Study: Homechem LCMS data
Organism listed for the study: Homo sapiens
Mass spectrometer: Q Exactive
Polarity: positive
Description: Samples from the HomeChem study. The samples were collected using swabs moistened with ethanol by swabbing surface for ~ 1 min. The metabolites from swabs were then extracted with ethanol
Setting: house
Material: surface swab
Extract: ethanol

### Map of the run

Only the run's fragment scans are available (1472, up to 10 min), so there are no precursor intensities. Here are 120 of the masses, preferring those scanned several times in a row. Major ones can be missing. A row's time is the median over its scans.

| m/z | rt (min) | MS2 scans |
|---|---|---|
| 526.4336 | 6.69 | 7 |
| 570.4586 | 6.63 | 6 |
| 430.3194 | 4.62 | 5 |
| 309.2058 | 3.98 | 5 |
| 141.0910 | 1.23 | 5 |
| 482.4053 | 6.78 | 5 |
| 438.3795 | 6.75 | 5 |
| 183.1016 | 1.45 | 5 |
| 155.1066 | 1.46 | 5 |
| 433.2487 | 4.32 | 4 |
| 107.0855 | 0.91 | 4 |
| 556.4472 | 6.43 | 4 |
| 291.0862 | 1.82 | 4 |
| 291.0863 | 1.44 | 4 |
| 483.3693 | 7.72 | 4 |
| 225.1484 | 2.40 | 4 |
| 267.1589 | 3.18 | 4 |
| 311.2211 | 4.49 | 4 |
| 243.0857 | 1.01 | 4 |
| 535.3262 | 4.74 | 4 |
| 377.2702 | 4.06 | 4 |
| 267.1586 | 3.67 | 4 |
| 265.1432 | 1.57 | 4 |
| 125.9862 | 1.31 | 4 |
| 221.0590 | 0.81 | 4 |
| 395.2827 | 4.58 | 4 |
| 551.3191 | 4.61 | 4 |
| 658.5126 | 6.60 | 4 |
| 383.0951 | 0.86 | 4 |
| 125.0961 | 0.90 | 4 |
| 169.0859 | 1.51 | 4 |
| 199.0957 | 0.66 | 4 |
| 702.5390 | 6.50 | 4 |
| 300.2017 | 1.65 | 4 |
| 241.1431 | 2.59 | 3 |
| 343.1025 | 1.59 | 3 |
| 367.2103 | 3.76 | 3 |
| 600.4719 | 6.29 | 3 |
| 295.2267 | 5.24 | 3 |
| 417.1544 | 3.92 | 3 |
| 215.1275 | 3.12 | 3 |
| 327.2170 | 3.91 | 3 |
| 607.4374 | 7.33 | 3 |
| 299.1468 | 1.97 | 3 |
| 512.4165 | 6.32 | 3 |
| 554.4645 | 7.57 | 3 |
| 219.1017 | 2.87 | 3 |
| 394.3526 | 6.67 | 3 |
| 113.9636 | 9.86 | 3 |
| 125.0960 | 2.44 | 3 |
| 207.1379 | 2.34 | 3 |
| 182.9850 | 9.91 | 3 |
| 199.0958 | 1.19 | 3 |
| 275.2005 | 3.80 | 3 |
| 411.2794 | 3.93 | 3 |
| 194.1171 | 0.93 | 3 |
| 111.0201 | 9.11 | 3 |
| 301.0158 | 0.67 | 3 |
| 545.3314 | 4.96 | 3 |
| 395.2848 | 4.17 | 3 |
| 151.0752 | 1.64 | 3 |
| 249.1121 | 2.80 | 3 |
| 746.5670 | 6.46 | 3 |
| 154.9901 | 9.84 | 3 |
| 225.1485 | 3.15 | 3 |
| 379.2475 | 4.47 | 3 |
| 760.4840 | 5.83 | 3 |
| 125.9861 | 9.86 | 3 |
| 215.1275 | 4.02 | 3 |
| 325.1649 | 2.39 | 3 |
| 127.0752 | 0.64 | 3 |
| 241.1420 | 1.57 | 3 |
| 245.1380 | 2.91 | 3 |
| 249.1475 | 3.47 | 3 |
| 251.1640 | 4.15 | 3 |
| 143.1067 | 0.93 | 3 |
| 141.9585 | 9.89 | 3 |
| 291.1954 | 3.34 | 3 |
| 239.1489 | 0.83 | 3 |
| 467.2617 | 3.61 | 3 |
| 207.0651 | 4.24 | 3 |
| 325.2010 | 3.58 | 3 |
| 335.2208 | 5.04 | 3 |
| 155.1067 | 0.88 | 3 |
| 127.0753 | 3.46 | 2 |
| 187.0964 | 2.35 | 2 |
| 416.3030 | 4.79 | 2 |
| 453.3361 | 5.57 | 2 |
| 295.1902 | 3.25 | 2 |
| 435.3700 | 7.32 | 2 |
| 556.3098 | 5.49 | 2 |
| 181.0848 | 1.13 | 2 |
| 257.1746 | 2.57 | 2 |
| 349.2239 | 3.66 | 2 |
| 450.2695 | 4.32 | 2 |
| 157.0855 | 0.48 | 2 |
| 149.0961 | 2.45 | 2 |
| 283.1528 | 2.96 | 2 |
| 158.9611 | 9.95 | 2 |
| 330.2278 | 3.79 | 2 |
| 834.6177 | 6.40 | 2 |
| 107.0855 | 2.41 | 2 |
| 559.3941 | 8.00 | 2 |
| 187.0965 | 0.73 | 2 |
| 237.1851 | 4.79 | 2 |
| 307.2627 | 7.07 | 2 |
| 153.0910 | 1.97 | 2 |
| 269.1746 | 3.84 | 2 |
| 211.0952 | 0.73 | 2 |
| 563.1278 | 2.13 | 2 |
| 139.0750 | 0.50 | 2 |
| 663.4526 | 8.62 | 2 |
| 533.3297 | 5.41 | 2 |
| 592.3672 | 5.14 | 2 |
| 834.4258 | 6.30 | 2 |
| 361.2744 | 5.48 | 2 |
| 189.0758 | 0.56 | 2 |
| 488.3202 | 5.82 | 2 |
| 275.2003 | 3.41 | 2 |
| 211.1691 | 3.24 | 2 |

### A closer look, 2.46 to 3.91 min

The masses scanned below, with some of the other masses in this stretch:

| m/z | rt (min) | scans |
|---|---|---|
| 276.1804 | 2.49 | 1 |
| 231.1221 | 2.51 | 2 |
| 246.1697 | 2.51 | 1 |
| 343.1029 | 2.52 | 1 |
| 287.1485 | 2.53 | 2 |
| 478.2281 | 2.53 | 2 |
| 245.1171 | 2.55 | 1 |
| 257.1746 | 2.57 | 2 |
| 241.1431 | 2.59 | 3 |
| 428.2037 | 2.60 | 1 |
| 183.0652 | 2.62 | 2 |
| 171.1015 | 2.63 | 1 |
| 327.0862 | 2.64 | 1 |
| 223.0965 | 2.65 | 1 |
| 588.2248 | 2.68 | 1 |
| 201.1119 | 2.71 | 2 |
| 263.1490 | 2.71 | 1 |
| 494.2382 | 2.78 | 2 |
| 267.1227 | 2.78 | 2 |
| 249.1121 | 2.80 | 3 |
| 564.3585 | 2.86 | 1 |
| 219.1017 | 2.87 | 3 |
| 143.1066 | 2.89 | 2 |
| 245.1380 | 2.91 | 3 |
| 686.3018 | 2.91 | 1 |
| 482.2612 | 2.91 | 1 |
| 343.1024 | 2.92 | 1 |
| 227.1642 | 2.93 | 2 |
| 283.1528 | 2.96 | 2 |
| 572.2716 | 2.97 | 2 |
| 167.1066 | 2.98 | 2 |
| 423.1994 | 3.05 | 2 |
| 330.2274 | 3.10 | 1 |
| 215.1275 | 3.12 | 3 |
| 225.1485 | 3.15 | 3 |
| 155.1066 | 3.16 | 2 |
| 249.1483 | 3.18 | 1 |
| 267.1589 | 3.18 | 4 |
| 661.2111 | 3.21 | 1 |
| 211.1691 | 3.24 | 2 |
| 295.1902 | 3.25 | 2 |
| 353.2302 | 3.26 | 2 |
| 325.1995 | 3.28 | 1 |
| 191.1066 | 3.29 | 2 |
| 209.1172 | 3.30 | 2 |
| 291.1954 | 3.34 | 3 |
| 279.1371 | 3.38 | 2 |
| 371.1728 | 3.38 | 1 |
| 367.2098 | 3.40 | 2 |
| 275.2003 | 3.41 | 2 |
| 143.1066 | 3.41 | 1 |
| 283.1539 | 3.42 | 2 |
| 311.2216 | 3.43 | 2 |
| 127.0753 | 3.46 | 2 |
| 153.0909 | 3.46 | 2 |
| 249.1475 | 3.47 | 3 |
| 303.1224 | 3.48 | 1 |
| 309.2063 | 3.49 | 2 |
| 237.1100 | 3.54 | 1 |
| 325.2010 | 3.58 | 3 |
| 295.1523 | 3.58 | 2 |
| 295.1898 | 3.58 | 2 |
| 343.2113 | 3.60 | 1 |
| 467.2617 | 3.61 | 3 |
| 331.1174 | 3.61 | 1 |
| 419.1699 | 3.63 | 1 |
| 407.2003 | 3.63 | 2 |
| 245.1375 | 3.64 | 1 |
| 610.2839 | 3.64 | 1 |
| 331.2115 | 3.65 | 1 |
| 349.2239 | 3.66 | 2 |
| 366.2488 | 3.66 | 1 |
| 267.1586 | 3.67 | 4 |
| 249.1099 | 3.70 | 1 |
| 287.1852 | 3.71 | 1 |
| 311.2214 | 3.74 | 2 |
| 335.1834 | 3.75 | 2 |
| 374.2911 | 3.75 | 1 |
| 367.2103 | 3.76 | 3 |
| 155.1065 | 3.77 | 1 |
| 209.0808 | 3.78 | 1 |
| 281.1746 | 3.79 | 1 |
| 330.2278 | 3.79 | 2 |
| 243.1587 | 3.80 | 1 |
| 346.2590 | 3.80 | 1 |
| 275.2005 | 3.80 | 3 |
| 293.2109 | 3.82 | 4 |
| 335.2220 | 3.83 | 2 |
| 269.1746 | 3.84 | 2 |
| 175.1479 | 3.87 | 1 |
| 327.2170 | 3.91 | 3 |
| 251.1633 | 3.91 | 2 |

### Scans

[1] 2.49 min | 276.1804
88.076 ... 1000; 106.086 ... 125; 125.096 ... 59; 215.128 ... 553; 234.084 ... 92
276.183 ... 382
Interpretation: C13H26NO5+; most likely C13H25NO5 as [M+H]+. No structure assigned.
Possible structures for C13H25NO5 [M+H]+ (probability): 20% O=C(O)CCCCCCCC(=O)OCCNCCO (in silico) | 80% something else
Annotated peaks: 88.076 C4H10NO+ (C9H16O4 lost) | 106.086 C4H12NO2+ (C9H14O3 lost) | 125.096 C8H13O+ (C5H13NO4 lost) | 215.128 C11H19O4+ (C2H7NO lost) | 276.183 C13H26NO5+ (precursor)

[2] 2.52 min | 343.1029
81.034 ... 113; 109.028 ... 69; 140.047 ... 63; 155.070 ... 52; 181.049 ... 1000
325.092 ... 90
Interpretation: The ion is C15H19O9+. Class: Tannins.
Annotated peaks: 81.034 C5H5O+ | 109.028 C6H5O2+ | 155.070 C8H11O3+ (C7H8O6 lost) | 181.049 C9H9O4+ (C6H10O5 lost) | 325.092 C15H17O8+ (H2O lost)

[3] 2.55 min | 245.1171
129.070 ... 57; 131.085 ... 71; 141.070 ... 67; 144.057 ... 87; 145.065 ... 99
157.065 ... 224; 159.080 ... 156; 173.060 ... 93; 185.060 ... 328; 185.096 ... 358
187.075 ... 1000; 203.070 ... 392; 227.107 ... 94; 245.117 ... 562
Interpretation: The ion is C15H17O3+.
Annotated peaks: 129.070 C10H9+ (C5H8O3 lost) | 131.085 C10H11+ (C5H6O3 lost) | 141.070 C11H9+ (C4H8O3 lost) | 145.065 C10H9O+ (C5H8O2 lost) | 157.065 C11H9O+ (C4H8O2 lost) | 159.080 C11H11O+ (C4H6O2 lost) | 173.060 C11H9O2+ (C4H8O lost) | 185.060 C12H9O2+ (C3H8O lost) | 185.096 C13H13O+ (C2H4O2 lost) | 187.075 C12H11O2+ (C3H6O lost) | 203.070 C12H11O3+ (C3H6 lost) | 227.107 C15H15O2+ (H2O lost) | 245.117 C15H17O3+ (precursor)

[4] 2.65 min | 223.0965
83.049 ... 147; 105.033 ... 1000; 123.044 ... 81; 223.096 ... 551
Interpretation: The ion is C12H15O4+. Class: Benzene and substituted derivatives.
Annotated peaks: 83.049 C5H7O+ (C7H8O3 lost) | 105.033 C7H5O+ (C5H10O3 lost) | 123.044 C7H7O2+ (C5H8O2 lost) | 223.096 C12H15O4+ (precursor)

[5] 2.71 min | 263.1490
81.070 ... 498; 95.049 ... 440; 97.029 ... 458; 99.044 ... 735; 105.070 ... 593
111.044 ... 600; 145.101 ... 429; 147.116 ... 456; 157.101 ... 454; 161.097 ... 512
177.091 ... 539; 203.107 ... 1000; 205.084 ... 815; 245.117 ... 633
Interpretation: Tentative composition C12H23O6+. Another ion of the same compound would help confirm this.
Annotated peaks: 81.070 C6H9+ (C6H14O6 lost) | 95.049 C6H7O+ | 97.029 C5H5O2+ | 99.044 C5H7O2+ (C7H16O4 lost) | 105.070 C8H9+ | 111.044 C6H7O2+ | 145.101 C11H13+ | 147.116 C11H15+ | 161.097 C11H13O+ | 177.091 C11H13O2+

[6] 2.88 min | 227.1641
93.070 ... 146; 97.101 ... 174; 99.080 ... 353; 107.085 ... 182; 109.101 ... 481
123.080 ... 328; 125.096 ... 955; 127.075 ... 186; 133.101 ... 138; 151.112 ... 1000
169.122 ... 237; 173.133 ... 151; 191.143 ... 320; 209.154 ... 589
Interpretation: Level 3: related to the [M+H-H2O]+ ion of 10-Hydroxydecanoic acid, O=C(O)CCCCCCCCCO, with +C3H4O (+56.0262 Da). (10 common, 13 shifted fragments) Ion formula C13H23O3+. The link is tentative.
Annotated peaks: 93.070 C7H9+ (C6H14O3 lost) | 99.080 C6H11O+ (C7H12O2 lost) | 107.085 C8H11+ (C5H12O3 lost) | 109.101 C8H13+ (C5H10O3 lost) | 123.080 C8H11O+ (C5H12O2 lost) | 125.096 C8H13O+ (C5H10O2 lost) | 127.075 C7H11O2+ (C6H12O lost) | 151.112 C10H15O+ (C3H8O2 lost) | 169.122 C10H17O2+ (C3H6O lost) | 191.143 C13H19O+ (2 H2O lost) | 209.154 C13H21O2+ (H2O lost)

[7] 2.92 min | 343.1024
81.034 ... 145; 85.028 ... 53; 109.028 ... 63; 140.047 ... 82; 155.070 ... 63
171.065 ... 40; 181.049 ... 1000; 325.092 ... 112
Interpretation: The ion is C15H19O9+. Class: Tannins.
Annotated peaks: 81.034 C5H5O+ | 85.028 C4H5O2+ | 109.028 C6H5O2+ | 155.070 C8H11O3+ (C7H8O6 lost) | 171.065 C8H11O4+ (C7H8O5 lost) | 181.049 C9H9O4+ (C6H10O5 lost) | 325.092 C15H17O8+ (H2O lost)

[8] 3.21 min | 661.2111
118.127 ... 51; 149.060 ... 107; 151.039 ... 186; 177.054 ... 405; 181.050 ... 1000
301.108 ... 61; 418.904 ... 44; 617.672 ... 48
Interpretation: C32H37O15+; most likely C32H36O15 as [M+H]+. No structure assigned.
Annotated peaks: 149.060 C9H9O2+ | 151.039 C8H7O3+ | 177.054 C10H9O3+ | 181.050 C9H9O4+

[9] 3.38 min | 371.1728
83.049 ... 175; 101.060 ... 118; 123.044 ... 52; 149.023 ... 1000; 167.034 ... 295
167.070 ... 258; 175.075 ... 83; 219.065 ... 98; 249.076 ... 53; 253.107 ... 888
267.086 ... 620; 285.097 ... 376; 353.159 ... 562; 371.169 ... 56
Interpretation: Fragments with one fitting formula: 167.070 C9H11O3+, 123.044 C7H7O2+, 101.060 C5H9O2+, 83.049 C5H7O+.

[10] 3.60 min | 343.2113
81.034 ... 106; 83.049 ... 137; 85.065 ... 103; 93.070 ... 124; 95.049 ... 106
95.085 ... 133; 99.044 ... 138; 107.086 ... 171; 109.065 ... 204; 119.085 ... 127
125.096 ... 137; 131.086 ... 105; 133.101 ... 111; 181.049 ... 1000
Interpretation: Tentative composition C18H31O6+.
Annotated peaks: 81.034 C5H5O+ | 83.049 C5H7O+ | 85.065 C5H9O+ | 93.070 C7H9+ | 95.049 C6H7O+ | 95.085 C7H11+ | 99.044 C5H7O2+ | 107.086 C8H11+ | 109.065 C7H9O+ | 119.085 C9H11+ | 125.096 C8H13O+ | 131.086 C10H11+ | 133.101 C10H13+ | 181.049 C9H9O4+

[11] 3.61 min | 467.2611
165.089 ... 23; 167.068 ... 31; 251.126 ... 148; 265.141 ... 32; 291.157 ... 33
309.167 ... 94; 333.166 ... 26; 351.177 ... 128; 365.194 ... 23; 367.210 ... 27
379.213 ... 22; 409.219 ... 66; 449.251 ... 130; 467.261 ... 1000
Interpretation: C23H40NaO8+; most likely C23H40O8 as [M+Na]+. No structure assigned. This scan alone may not settle the call.
Annotated peaks: 165.089 C8H14NaO2+ | 167.068 C7H12NaO3+ | 251.126 C12H20NaO4+ | 265.141 C13H22NaO4+ | 291.157 C15H24NaO4+ (C8H16O4 lost) | 309.167 C15H26NaO5+ (C8H14O3 lost) | 333.166 C17H26NaO5+ (C6H14O3 lost) | 351.177 C17H28NaO6+ (C6H12O2 lost) | 365.194 C18H30NaO6+ (C5H10O2 lost) | 367.210 C18H32NaO6+ (C5H8O2 lost) | 409.219 C20H34NaO7+ (C3H6O lost) | 449.251 C23H38NaO7+ (H2O lost) | 467.261 C23H40NaO8+ (precursor)

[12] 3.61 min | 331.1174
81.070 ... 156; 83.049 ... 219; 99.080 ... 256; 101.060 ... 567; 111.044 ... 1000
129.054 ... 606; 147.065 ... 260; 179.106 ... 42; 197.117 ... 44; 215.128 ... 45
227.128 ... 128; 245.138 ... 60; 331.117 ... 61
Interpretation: C18H19O6+; most likely C18H18O6 as [M+H]+. No structure assigned. This scan alone may not settle the call.
Annotated peaks: 81.070 C6H9+ | 83.049 C5H7O+ | 99.080 C6H11O+ | 101.060 C5H9O2+ | 111.044 C6H7O2+ | 129.054 C6H9O3+ | 147.065 C6H11O4+ (C12H8O2 lost) | 179.106 C11H15O2+ (C7H4O4 lost) | 331.117 C18H19O6+ (precursor)

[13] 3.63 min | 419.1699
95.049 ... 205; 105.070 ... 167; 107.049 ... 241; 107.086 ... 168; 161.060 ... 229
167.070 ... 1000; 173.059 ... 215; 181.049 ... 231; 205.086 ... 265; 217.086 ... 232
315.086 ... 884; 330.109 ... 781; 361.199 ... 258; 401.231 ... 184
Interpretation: [M+H]+ of C22H26O8; best candidate, uncertain: syringaresinol, COc1cc(C2OCC3C(c4cc(OC)c(O)c(OC)c4)OCC23)cc(OC)c1O.
Possible structures for C22H26O8 [M+H]+ (probability): 53% syringaresinol, COc1cc(C2OCC3C(c4cc(OC)c(O)c(OC)c4)OCC23)cc(OC)c1O | 47% something else
Annotated peaks: 95.049 C6H7O+ | 105.070 C8H9+ | 107.049 C7H7O+ | 107.086 C8H11+ | 161.060 C10H9O2+ | 167.070 C9H11O3+ | 173.059 C11H9O2+ | 181.049 C9H9O4+ | 205.086 C12H13O3+ | 217.086 C13H13O3+ | 315.086 C17H15O6+ (C5H12O2 lost) | 330.109 C18H18O6+•

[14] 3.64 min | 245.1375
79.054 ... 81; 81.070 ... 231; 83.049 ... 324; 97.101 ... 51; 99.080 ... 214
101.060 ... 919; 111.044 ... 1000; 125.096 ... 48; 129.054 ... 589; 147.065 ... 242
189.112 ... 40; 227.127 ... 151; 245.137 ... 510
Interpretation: The ion is C12H21O5+. Possibly formed in the source.
Annotated peaks: 79.054 C6H7+ (C6H14O5 lost) | 81.070 C6H9+ (C6H12O5 lost) | 83.049 C5H7O+ (C7H14O4 lost) | 97.101 C7H13+ (C5H8O5 lost) | 99.080 C6H11O+ (C6H10O4 lost) | 101.060 C5H9O2+ (C7H12O3 lost) | 111.044 C6H7O2+ (C6H14O3 lost) | 125.096 C8H13O+ (C4H8O4 lost) | 129.054 C6H9O3+ (C6H12O2 lost) | 147.065 C6H11O4+ (C6H10O lost) | 189.112 C9H17O4+ (C3H4O lost) | 227.127 C12H19O4+ (H2O lost) | 245.137 C12H21O5+ (precursor)

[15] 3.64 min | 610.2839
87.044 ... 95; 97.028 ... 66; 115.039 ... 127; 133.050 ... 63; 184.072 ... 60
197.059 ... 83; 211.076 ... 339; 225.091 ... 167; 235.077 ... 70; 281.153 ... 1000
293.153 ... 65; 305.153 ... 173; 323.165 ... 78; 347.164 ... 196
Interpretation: Tentatively Aceroside III, OCC1(O)COC(OCC2OC(OC3CCCCc4ccc(O)c(c4)Oc4ccc(cc4)CC3)C(O)C(O)C2O)C1O or a related isomer (C30H40O12, [M+NH4]+).
Possible structures for C30H40O12 [M+NH4]+ (probability): 34% Aceroside III, OCC1(O)COC(OCC2OC(OC3CCCCc4ccc(O)c(c4)Oc4ccc(cc4)CC3)C(O)C(O)C2O)C1O | 13% OCC1(O)COC(OCC2OC(OC3CCCCc4ccc(O)c(c4)Oc4cccc(c4)CC3)C(O)C(O)C2O)C1O | 53% something else
Annotated peaks: 87.044 C4H7O2+ | 97.028 C5H5O2+ | 115.039 C5H7O3+ | 133.050 C5H9O4+ | 197.059 C13H9O2+ | 211.076 C14H11O2+ | 225.091 C15H13O2+ | 281.153 C19H21O2+ | 293.153 C20H21O2+ | 305.153 C21H21O2+ | 323.165 C21H23O3+

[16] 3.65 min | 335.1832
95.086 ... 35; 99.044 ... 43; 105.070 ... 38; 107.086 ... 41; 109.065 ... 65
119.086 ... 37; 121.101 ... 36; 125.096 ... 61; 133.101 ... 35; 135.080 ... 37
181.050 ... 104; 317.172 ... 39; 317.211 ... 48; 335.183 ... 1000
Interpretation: C17H28NaO5+; most likely C17H28O5 as [M+Na]+. No structure assigned. This scan alone may not settle the call.
Annotated peaks: 95.086 C7H11+ | 99.044 C5H7O2+ | 105.070 C8H9+ | 107.086 C8H11+ | 109.065 C7H9O+ | 119.086 C9H11+ | 121.101 C9H13+ | 125.096 C8H13O+ | 133.101 C10H13+ | 135.080 C9H11O+ | 181.050 C9H9O4+ | 317.172 C17H26NaO4+ (H2O lost) | 335.183 C17H28NaO5+ (precursor)

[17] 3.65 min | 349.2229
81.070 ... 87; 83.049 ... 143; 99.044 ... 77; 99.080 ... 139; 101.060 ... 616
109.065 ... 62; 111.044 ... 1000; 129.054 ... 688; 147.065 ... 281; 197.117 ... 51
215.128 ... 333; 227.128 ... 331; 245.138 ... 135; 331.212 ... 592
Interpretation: Tentative composition C17H33O7+. Another ion of the same compound would help confirm this.
Annotated peaks: 81.070 C6H9+ | 83.049 C5H7O+ | 99.044 C5H7O2+ | 99.080 C6H11O+ | 101.060 C5H9O2+ | 109.065 C7H9O+ | 111.044 C6H7O2+ | 129.054 C6H9O3+ | 147.065 C6H11O4+ | 215.128 C11H19O4+ (C6H14O3 lost) | 245.138 C12H21O5+ (C5H12O2 lost) | 331.212 C17H31O6+ (H2O lost)

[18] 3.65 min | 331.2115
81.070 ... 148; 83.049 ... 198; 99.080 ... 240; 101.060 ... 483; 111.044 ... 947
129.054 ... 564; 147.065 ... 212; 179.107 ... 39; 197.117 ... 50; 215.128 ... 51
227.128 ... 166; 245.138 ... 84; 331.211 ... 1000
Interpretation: The ion is C17H31O6+. Class: Fatty Acyls.
Annotated peaks: 81.070 C6H9+ | 83.049 C5H7O+ | 99.080 C6H11O+ | 101.060 C5H9O2+ | 111.044 C6H7O2+ | 129.054 C6H9O3+ | 147.065 C6H11O4+ (C11H20O2 lost) | 179.107 C11H15O2+ | 197.117 C11H17O3+ (C6H14O3 lost) | 215.128 C11H19O4+ (C6H12O2 lost) | 227.128 C12H19O4+ (C5H12O2 lost) | 245.138 C12H21O5+ (C5H10O lost) | 331.211 C17H31O6+ (precursor)

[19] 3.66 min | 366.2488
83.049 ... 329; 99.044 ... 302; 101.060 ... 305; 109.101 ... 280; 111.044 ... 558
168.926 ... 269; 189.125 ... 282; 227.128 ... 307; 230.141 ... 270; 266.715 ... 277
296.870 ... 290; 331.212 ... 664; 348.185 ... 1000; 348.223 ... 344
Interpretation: The ion is C17H36NO7+. This scan alone may not settle the call.

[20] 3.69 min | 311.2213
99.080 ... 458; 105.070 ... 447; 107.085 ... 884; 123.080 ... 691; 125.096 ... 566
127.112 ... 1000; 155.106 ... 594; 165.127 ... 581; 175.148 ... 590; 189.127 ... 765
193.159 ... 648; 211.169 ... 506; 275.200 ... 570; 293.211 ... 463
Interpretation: The ion is C18H31O4+.
Annotated peaks: 99.080 C6H11O+ | 105.070 C8H9+ | 107.085 C8H11+ | 123.080 C8H11O+ (C10H20O3 lost) | 125.096 C8H13O+ (C10H18O3 lost) | 127.112 C8H15O+ (C10H16O3 lost) | 155.106 C9H15O2+ (C9H16O2 lost) | 165.127 C11H17O+ (C7H14O3 lost) | 175.148 C13H19+ (C5H12O4 lost) | 193.159 C13H21O+ (C5H10O3 lost) | 211.169 C13H23O2+ (C5H8O2 lost) | 275.200 C18H27O2+ (2 H2O lost) | 293.211 C18H29O3+ (H2O lost)

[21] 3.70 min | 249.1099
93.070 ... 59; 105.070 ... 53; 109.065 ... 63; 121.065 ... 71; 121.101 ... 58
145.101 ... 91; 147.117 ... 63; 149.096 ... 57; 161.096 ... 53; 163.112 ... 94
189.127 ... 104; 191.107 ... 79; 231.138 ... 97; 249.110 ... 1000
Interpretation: C12H18NaO4+; most likely C12H18O4 as [M+Na]+. No structure assigned. Another ion of the same compound would help confirm this.
Annotated peaks: 93.070 C7H9+ (C5H9NaO4 lost) | 105.070 C8H9+ (C4H9NaO4 lost) | 109.065 C7H9O+ (C5H9NaO3 lost) | 121.065 C8H9O+ (C4H9NaO3 lost) | 121.101 C9H13+ (C3H5NaO4 lost) | 145.101 C11H13+ | 147.117 C11H15+ (CH3NaO4 lost) | 149.096 C10H13O+ (C2H5NaO3 lost) | 161.096 C11H13O+ | 163.112 C11H15O+ (CH3NaO3 lost) | 191.107 C12H15O2+ | 249.110 C12H18NaO4+ (precursor)

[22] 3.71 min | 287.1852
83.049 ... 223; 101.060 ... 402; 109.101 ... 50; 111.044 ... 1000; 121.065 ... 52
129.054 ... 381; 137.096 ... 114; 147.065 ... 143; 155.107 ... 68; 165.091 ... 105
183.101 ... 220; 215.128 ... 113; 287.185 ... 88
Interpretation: The ion is C15H27O5+.
Annotated peaks: 83.049 C5H7O+ | 101.060 C5H9O2+ (C10H18O3 lost) | 109.101 C8H13+ (C7H14O5 lost) | 111.044 C6H7O2+ (C9H20O3 lost) | 121.065 C8H9O+ | 129.054 C6H9O3+ (C9H18O2 lost) | 137.096 C9H13O+ (C6H14O4 lost) | 147.065 C6H11O4+ (C9H16O lost) | 155.107 C9H15O2+ (C6H12O3 lost) | 183.101 C10H15O3+ (C5H12O2 lost) | 215.128 C11H19O4+ (C4H8O lost) | 287.185 C15H27O5+ (precursor)

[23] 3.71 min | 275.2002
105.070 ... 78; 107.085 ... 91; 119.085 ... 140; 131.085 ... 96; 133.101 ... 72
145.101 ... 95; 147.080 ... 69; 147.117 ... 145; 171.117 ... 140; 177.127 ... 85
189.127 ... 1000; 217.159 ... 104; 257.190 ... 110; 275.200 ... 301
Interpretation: The ion is C18H27O2+.
Annotated peaks: 105.070 C8H9+ (C10H18O2 lost) | 107.085 C8H11+ (C10H16O2 lost) | 119.085 C9H11+ (C9H16O2 lost) | 131.085 C10H11+ (C8H16O2 lost) | 133.101 C10H13+ (C8H14O2 lost) | 145.101 C11H13+ (C7H14O2 lost) | 147.080 C10H11O+ (C8H16O lost) | 147.117 C11H15+ (C7H12O2 lost) | 171.117 C13H15+ (C5H12O2 lost) | 177.127 C12H17O+ (C6H10O lost) | 189.127 C13H17O+ (C5H10O lost) | 217.159 C15H21O+ (C3H6O lost) | 257.190 C18H25O+ (H2O lost) | 275.200 C18H27O2+ (precursor)

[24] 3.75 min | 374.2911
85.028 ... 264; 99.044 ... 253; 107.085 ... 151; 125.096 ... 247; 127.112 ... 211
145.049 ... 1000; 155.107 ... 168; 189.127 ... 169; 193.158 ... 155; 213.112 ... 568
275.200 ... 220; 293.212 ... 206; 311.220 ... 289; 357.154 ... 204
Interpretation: Fragments with one fitting formula: 155.107 C9H15O2+, 145.049 C6H9O4+, 127.112 C8H15O+, 125.096 C8H13O+, 107.085 C8H11+, 99.044 C5H7O2+, 85.028 C4H5O2+.

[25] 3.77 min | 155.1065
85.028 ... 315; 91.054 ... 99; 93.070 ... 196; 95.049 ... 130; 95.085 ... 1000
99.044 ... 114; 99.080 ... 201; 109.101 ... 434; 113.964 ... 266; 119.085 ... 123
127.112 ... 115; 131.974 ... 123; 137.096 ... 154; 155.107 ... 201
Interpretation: The ion is C9H15O2+.
Annotated peaks: 85.028 C4H5O2+ (C5H10 lost) | 91.054 C7H7+ | 93.070 C7H9+ (C2H6O2 lost) | 95.049 C6H7O+ (C3H8O lost) | 95.085 C7H11+ (C2H4O2 lost) | 99.044 C5H7O2+ (C4H8 lost) | 99.080 C6H11O+ (C3H4O lost) | 109.101 C8H13+ (CH2O2 lost) | 119.085 C9H11+ (2 H2O lost) | 127.112 C8H15O+ (CO lost) | 137.096 C9H13O+ (H2O lost) | 155.107 C9H15O2+ (precursor)

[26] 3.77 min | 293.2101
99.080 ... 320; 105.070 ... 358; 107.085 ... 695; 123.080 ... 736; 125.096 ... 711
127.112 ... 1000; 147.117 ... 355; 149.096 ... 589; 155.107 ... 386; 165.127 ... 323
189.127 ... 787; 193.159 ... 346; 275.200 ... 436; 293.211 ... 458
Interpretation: The ion is C18H29O3+.
Annotated peaks: 99.080 C6H11O+ (C12H18O2 lost) | 105.070 C8H9+ (C10H20O3 lost) | 107.085 C8H11+ (C10H18O3 lost) | 123.080 C8H11O+ (C10H18O2 lost) | 125.096 C8H13O+ (C10H16O2 lost) | 127.112 C8H15O+ (C10H14O2 lost) | 147.117 C11H15+ (C7H14O3 lost) | 149.096 C10H13O+ (C8H16O2 lost) | 155.107 C9H15O2+ (C9H14O lost) | 165.127 C11H17O+ (C7H12O2 lost) | 189.127 C13H17O+ (C5H12O2 lost) | 193.159 C13H21O+ (C5H8O2 lost) | 275.200 C18H27O2+ (H2O lost) | 293.211 C18H29O3+ (precursor)

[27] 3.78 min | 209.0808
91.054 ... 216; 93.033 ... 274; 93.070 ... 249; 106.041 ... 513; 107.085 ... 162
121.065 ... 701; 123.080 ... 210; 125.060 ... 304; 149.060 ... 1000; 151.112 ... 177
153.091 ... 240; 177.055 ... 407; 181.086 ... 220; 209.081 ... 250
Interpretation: The ion is C11H13O4+.
Annotated peaks: 91.054 C7H7+ (C4H6O4 lost) | 93.033 C6H5O+ (C5H8O3 lost) | 93.070 C7H9+ (C4H4O4 lost) | 106.041 C7H6O+• | 107.085 C8H11+ (C3H2O4 lost) | 121.065 C8H9O+ (C3H4O3 lost) | 123.080 C8H11O+ (C3H2O3 lost) | 125.060 C7H9O2+ (C4H4O2 lost) | 149.060 C9H9O2+ (C2H4O2 lost) | 153.091 C9H13O2+ (C2O2 lost) | 177.055 C10H9O3+ (CH4O lost) | 181.086 C10H13O3+ (CO lost) | 209.081 C11H13O4+ (precursor)

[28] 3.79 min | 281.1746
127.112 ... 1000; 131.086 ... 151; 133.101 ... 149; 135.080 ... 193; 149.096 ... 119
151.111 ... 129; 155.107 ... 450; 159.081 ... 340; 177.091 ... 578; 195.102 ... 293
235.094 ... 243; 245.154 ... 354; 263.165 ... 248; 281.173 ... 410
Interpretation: The ion is C16H25O4+.
Annotated peaks: 127.112 C8H15O+ (C8H10O3 lost) | 131.086 C10H11+ (C6H14O4 lost) | 133.101 C10H13+ (C6H12O4 lost) | 135.080 C9H11O+ (C7H14O3 lost) | 149.096 C10H13O+ (C6H12O3 lost) | 151.111 C10H15O+ (C6H10O3 lost) | 155.107 C9H15O2+ (C7H10O2 lost) | 177.091 C11H13O2+ (C5H12O2 lost) | 195.102 C11H15O3+ (C5H10O lost) | 245.154 C16H21O2+ (2 H2O lost) | 263.165 C16H23O3+ (H2O lost) | 281.173 C16H25O4+ (precursor)

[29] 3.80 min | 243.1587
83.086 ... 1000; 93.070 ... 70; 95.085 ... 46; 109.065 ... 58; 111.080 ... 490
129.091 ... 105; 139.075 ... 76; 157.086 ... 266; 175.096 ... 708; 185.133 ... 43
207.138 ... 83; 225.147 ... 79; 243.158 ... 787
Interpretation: C13H23O4+; most likely C13H22O4 as [M+H]+. No structure assigned.
Possible structures for C13H22O4 [M+H]+ (probability): 10% 3,3-dimethyl-1,5-dioxacyclotridecane-6,13-dione, CC1(C)COC(=O)CCCCCCC(=O)OC1 | 8% 1,7-dioxacyclopentadecane-8,15-dione, O=C1CCCCCCC(=O)OCCCCCO1 | 82% something else
Annotated peaks: 83.086 C6H11+ (C7H12O4 lost) | 93.070 C7H9+ (C6H14O4 lost) | 95.085 C7H11+ (C6H12O4 lost) | 109.065 C7H9O+ (C6H14O3 lost) | 111.080 C7H11O+ (C6H12O3 lost) | 129.091 C7H13O2+ (C6H10O2 lost) | 139.075 C8H11O2+ (C5H12O2 lost) | 157.086 C8H13O3+ (C5H10O lost) | 175.096 C8H15O4+ (C5H8 lost) | 207.138 C13H19O2+ (2 H2O lost) | 243.158 C13H23O4+ (precursor)

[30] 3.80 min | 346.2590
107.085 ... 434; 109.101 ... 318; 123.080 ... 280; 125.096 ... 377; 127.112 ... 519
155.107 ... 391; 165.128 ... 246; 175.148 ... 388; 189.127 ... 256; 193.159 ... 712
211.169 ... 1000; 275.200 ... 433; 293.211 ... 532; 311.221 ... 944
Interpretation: C18H36NO5+; most likely C18H32O5 as [M+NH4]+. No structure assigned.
Annotated peaks: 107.085 C8H11+ | 109.101 C8H13+ | 123.080 C8H11O+ | 125.096 C8H13O+ | 127.112 C8H15O+ | 155.107 C9H15O2+ (C9H21NO3 lost) | 165.128 C11H17O+ | 175.148 C13H19+ | 189.127 C13H17O+ | 211.169 C13H23O2+ (C5H13NO3 lost) | 275.200 C18H27O2+ | 293.211 C18H29O3+ (2 H2O + NH3 lost) | 311.221 C18H31O4+ (H2O + NH3 lost)

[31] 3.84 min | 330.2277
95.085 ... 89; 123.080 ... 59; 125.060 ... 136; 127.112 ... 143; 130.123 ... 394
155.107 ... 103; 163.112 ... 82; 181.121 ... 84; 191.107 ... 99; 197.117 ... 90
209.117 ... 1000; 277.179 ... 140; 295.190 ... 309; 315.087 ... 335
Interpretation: Elutes with scan 16, and the two masses fit one molecule, C17H28O5, as [M+Na]+ there and [M+NH4]+ here. So this ion is probably C17H32NO5+.

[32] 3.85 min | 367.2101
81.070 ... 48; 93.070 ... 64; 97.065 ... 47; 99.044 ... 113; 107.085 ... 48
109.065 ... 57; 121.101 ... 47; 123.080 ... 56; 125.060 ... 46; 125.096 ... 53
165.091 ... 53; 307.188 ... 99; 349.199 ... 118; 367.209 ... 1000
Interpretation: Tentative composition C20H31O6+.
Annotated peaks: 81.070 C6H9+ | 93.070 C7H9+ | 97.065 C6H9O+ | 99.044 C5H7O2+ | 107.085 C8H11+ | 109.065 C7H9O+ | 121.101 C9H13+ | 123.080 C8H11O+ | 125.060 C7H9O2+ | 125.096 C8H13O+ | 165.091 C10H13O2+ | 367.209 C20H31O6+ (precursor)

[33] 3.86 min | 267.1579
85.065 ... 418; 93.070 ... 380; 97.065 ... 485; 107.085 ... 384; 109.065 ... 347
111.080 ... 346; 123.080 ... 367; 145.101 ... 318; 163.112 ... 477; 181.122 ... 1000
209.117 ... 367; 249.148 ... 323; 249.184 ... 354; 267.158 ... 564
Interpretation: The ion is C15H23O4+.
Possible structures (probability): 7% CC1=COC2OC3(C)CCC4C(C)CCC1C24OO3 as [M+H]+ | 7% Dihydroartemisinin, CC1CCC2C(C)C(O)OC3OC4(C)CCC1C32OO4 as [M+H-H2O]+ | 5% Deoxyartemisinin, CC1CCC2C(C)C(=O)OC3OC4(C)CCC1C32O4 as [M+H]+ | 81% something else
Annotated peaks: 85.065 C5H9O+ (C10H14O3 lost) | 93.070 C7H9+ (C8H14O4 lost) | 97.065 C6H9O+ (C9H14O3 lost) | 107.085 C8H11+ (C7H12O4 lost) | 109.065 C7H9O+ (C8H14O3 lost) | 111.080 C7H11O+ (C8H12O3 lost) | 123.080 C8H11O+ (C7H12O3 lost) | 145.101 C11H13+ (C4H10O4 lost) | 163.112 C11H15O+ (C4H8O3 lost) | 181.122 C11H17O2+ (C4H6O2 lost) | 209.117 C12H17O3+ (C3H6O lost) | 249.148 C15H21O3+ (H2O lost) | 267.158 C15H23O4+ (precursor)

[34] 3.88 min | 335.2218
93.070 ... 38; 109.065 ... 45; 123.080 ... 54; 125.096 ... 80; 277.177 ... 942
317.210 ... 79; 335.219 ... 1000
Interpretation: Fragments with one fitting formula: 125.096 C8H13O+, 123.080 C8H11O+.

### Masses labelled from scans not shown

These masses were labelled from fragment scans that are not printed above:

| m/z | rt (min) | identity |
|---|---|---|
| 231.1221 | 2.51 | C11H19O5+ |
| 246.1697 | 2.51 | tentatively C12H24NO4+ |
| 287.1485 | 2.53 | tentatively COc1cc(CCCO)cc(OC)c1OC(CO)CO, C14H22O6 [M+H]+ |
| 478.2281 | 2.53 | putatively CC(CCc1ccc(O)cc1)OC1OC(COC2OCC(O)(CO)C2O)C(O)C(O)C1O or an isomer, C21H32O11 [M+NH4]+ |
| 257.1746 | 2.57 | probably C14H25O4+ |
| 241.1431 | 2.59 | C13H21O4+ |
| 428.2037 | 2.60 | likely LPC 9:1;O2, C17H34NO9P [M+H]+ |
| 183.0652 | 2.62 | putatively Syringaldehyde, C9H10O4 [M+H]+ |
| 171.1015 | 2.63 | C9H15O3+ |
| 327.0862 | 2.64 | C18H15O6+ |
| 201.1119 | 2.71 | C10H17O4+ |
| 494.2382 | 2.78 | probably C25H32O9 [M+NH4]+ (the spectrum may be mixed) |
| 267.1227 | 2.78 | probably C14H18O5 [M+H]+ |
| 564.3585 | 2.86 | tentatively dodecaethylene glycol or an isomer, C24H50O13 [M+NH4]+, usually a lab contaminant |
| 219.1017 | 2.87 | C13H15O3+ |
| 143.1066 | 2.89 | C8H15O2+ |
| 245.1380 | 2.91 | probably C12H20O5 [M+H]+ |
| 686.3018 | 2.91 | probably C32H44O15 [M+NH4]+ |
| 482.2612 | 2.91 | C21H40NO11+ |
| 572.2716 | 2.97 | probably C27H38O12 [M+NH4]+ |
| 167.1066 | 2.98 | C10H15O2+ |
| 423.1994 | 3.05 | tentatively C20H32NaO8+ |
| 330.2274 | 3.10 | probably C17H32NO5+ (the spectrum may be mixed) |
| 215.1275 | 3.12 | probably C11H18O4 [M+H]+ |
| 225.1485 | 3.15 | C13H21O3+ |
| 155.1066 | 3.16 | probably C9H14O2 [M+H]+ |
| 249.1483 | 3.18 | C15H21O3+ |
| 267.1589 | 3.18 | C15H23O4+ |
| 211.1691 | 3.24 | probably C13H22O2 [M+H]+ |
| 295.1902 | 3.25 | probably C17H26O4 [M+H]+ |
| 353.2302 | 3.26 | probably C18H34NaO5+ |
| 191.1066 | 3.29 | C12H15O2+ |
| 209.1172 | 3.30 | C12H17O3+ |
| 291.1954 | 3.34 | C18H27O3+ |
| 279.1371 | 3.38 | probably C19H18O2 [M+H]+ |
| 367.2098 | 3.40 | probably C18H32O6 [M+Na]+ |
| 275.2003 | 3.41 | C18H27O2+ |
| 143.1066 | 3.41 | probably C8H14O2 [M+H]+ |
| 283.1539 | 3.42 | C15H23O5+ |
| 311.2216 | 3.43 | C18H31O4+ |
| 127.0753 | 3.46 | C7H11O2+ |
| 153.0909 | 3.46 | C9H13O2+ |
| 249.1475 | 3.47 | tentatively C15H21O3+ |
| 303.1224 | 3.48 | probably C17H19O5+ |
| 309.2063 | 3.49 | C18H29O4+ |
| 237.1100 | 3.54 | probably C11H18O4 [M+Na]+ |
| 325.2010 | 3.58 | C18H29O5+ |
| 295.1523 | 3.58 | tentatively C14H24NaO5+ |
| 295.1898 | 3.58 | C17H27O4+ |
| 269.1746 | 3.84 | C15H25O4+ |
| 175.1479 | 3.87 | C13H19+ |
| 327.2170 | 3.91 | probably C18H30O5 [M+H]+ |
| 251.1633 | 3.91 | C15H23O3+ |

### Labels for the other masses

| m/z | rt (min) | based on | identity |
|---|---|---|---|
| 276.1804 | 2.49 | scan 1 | probably C13H25NO5 [M+H]+ |
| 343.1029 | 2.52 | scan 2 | C15H19O9+ |
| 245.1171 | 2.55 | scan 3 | C15H17O3+ |
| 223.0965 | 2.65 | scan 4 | C12H15O4+ |
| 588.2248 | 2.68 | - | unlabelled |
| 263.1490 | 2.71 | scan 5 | tentatively C12H23O6+ |
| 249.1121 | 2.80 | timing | probably [M+H-H2O]+ of the molecule that gives 267.1227 (C14H18O5) |
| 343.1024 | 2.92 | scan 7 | C15H19O9+ |
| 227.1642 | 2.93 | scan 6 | C13H23O3+ |
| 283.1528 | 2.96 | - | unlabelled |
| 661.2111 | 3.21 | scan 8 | probably C32H36O15 [M+H]+ |
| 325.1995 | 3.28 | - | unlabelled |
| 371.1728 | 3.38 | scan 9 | unlabelled |
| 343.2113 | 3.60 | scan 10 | tentatively C18H31O6+ |
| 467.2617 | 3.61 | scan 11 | probably C23H40O8 [M+Na]+ |
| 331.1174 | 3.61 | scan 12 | probably C18H18O6 [M+H]+ |
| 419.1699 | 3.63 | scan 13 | tentatively syringaresinol, C22H26O8 [M+H]+ |
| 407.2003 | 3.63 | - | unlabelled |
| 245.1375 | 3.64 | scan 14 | C12H21O5+ |
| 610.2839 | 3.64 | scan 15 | tentatively Aceroside III or an isomer, C30H40O12 [M+NH4]+ |
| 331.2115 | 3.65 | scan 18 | C17H31O6+ |
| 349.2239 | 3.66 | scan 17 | tentatively C17H33O7+ |
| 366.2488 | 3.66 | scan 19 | probably C17H36NO7+ |
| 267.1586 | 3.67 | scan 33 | C15H23O4+ |
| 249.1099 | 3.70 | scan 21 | probably C12H18O4 [M+Na]+ |
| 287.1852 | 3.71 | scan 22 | C15H27O5+ |
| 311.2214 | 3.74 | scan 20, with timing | probably [M+H-H2O]+ of the molecule that gives 346.2590 (C18H32O5) |
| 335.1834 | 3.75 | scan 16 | probably C17H28O5 [M+Na]+ |
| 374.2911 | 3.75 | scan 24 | unlabelled |
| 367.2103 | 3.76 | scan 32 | tentatively C20H31O6+ |
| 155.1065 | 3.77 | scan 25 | C9H15O2+ |
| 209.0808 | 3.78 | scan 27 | C11H13O4+ |
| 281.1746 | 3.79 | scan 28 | C16H25O4+ |
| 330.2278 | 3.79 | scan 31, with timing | probably [M+NH4]+ of the molecule that gives 335.1834 (C17H28O5) |
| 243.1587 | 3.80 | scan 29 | probably C13H22O4 [M+H]+ |
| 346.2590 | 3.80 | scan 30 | probably C18H32O5 [M+NH4]+ |
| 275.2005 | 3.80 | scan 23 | C18H27O2+ |
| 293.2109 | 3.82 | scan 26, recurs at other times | C18H29O3+ (perhaps background, or a peak's tail) |
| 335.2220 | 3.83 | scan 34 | unlabelled |

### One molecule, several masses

- At 2.78 min, 2 masses probably come from one molecule, C14H18O5: 267.1227 [M+H]+ and 249.1121 [M+H-H2O]+.
- At 3.75 min, 2 masses probably come from one molecule, C17H28O5: 335.1834 [M+Na]+ and 330.2278 [M+NH4]+.
- At 3.80 min, 2 masses probably come from one molecule, C18H32O5: 346.2590 [M+NH4]+ and 311.2214 [M+H-H2O]+.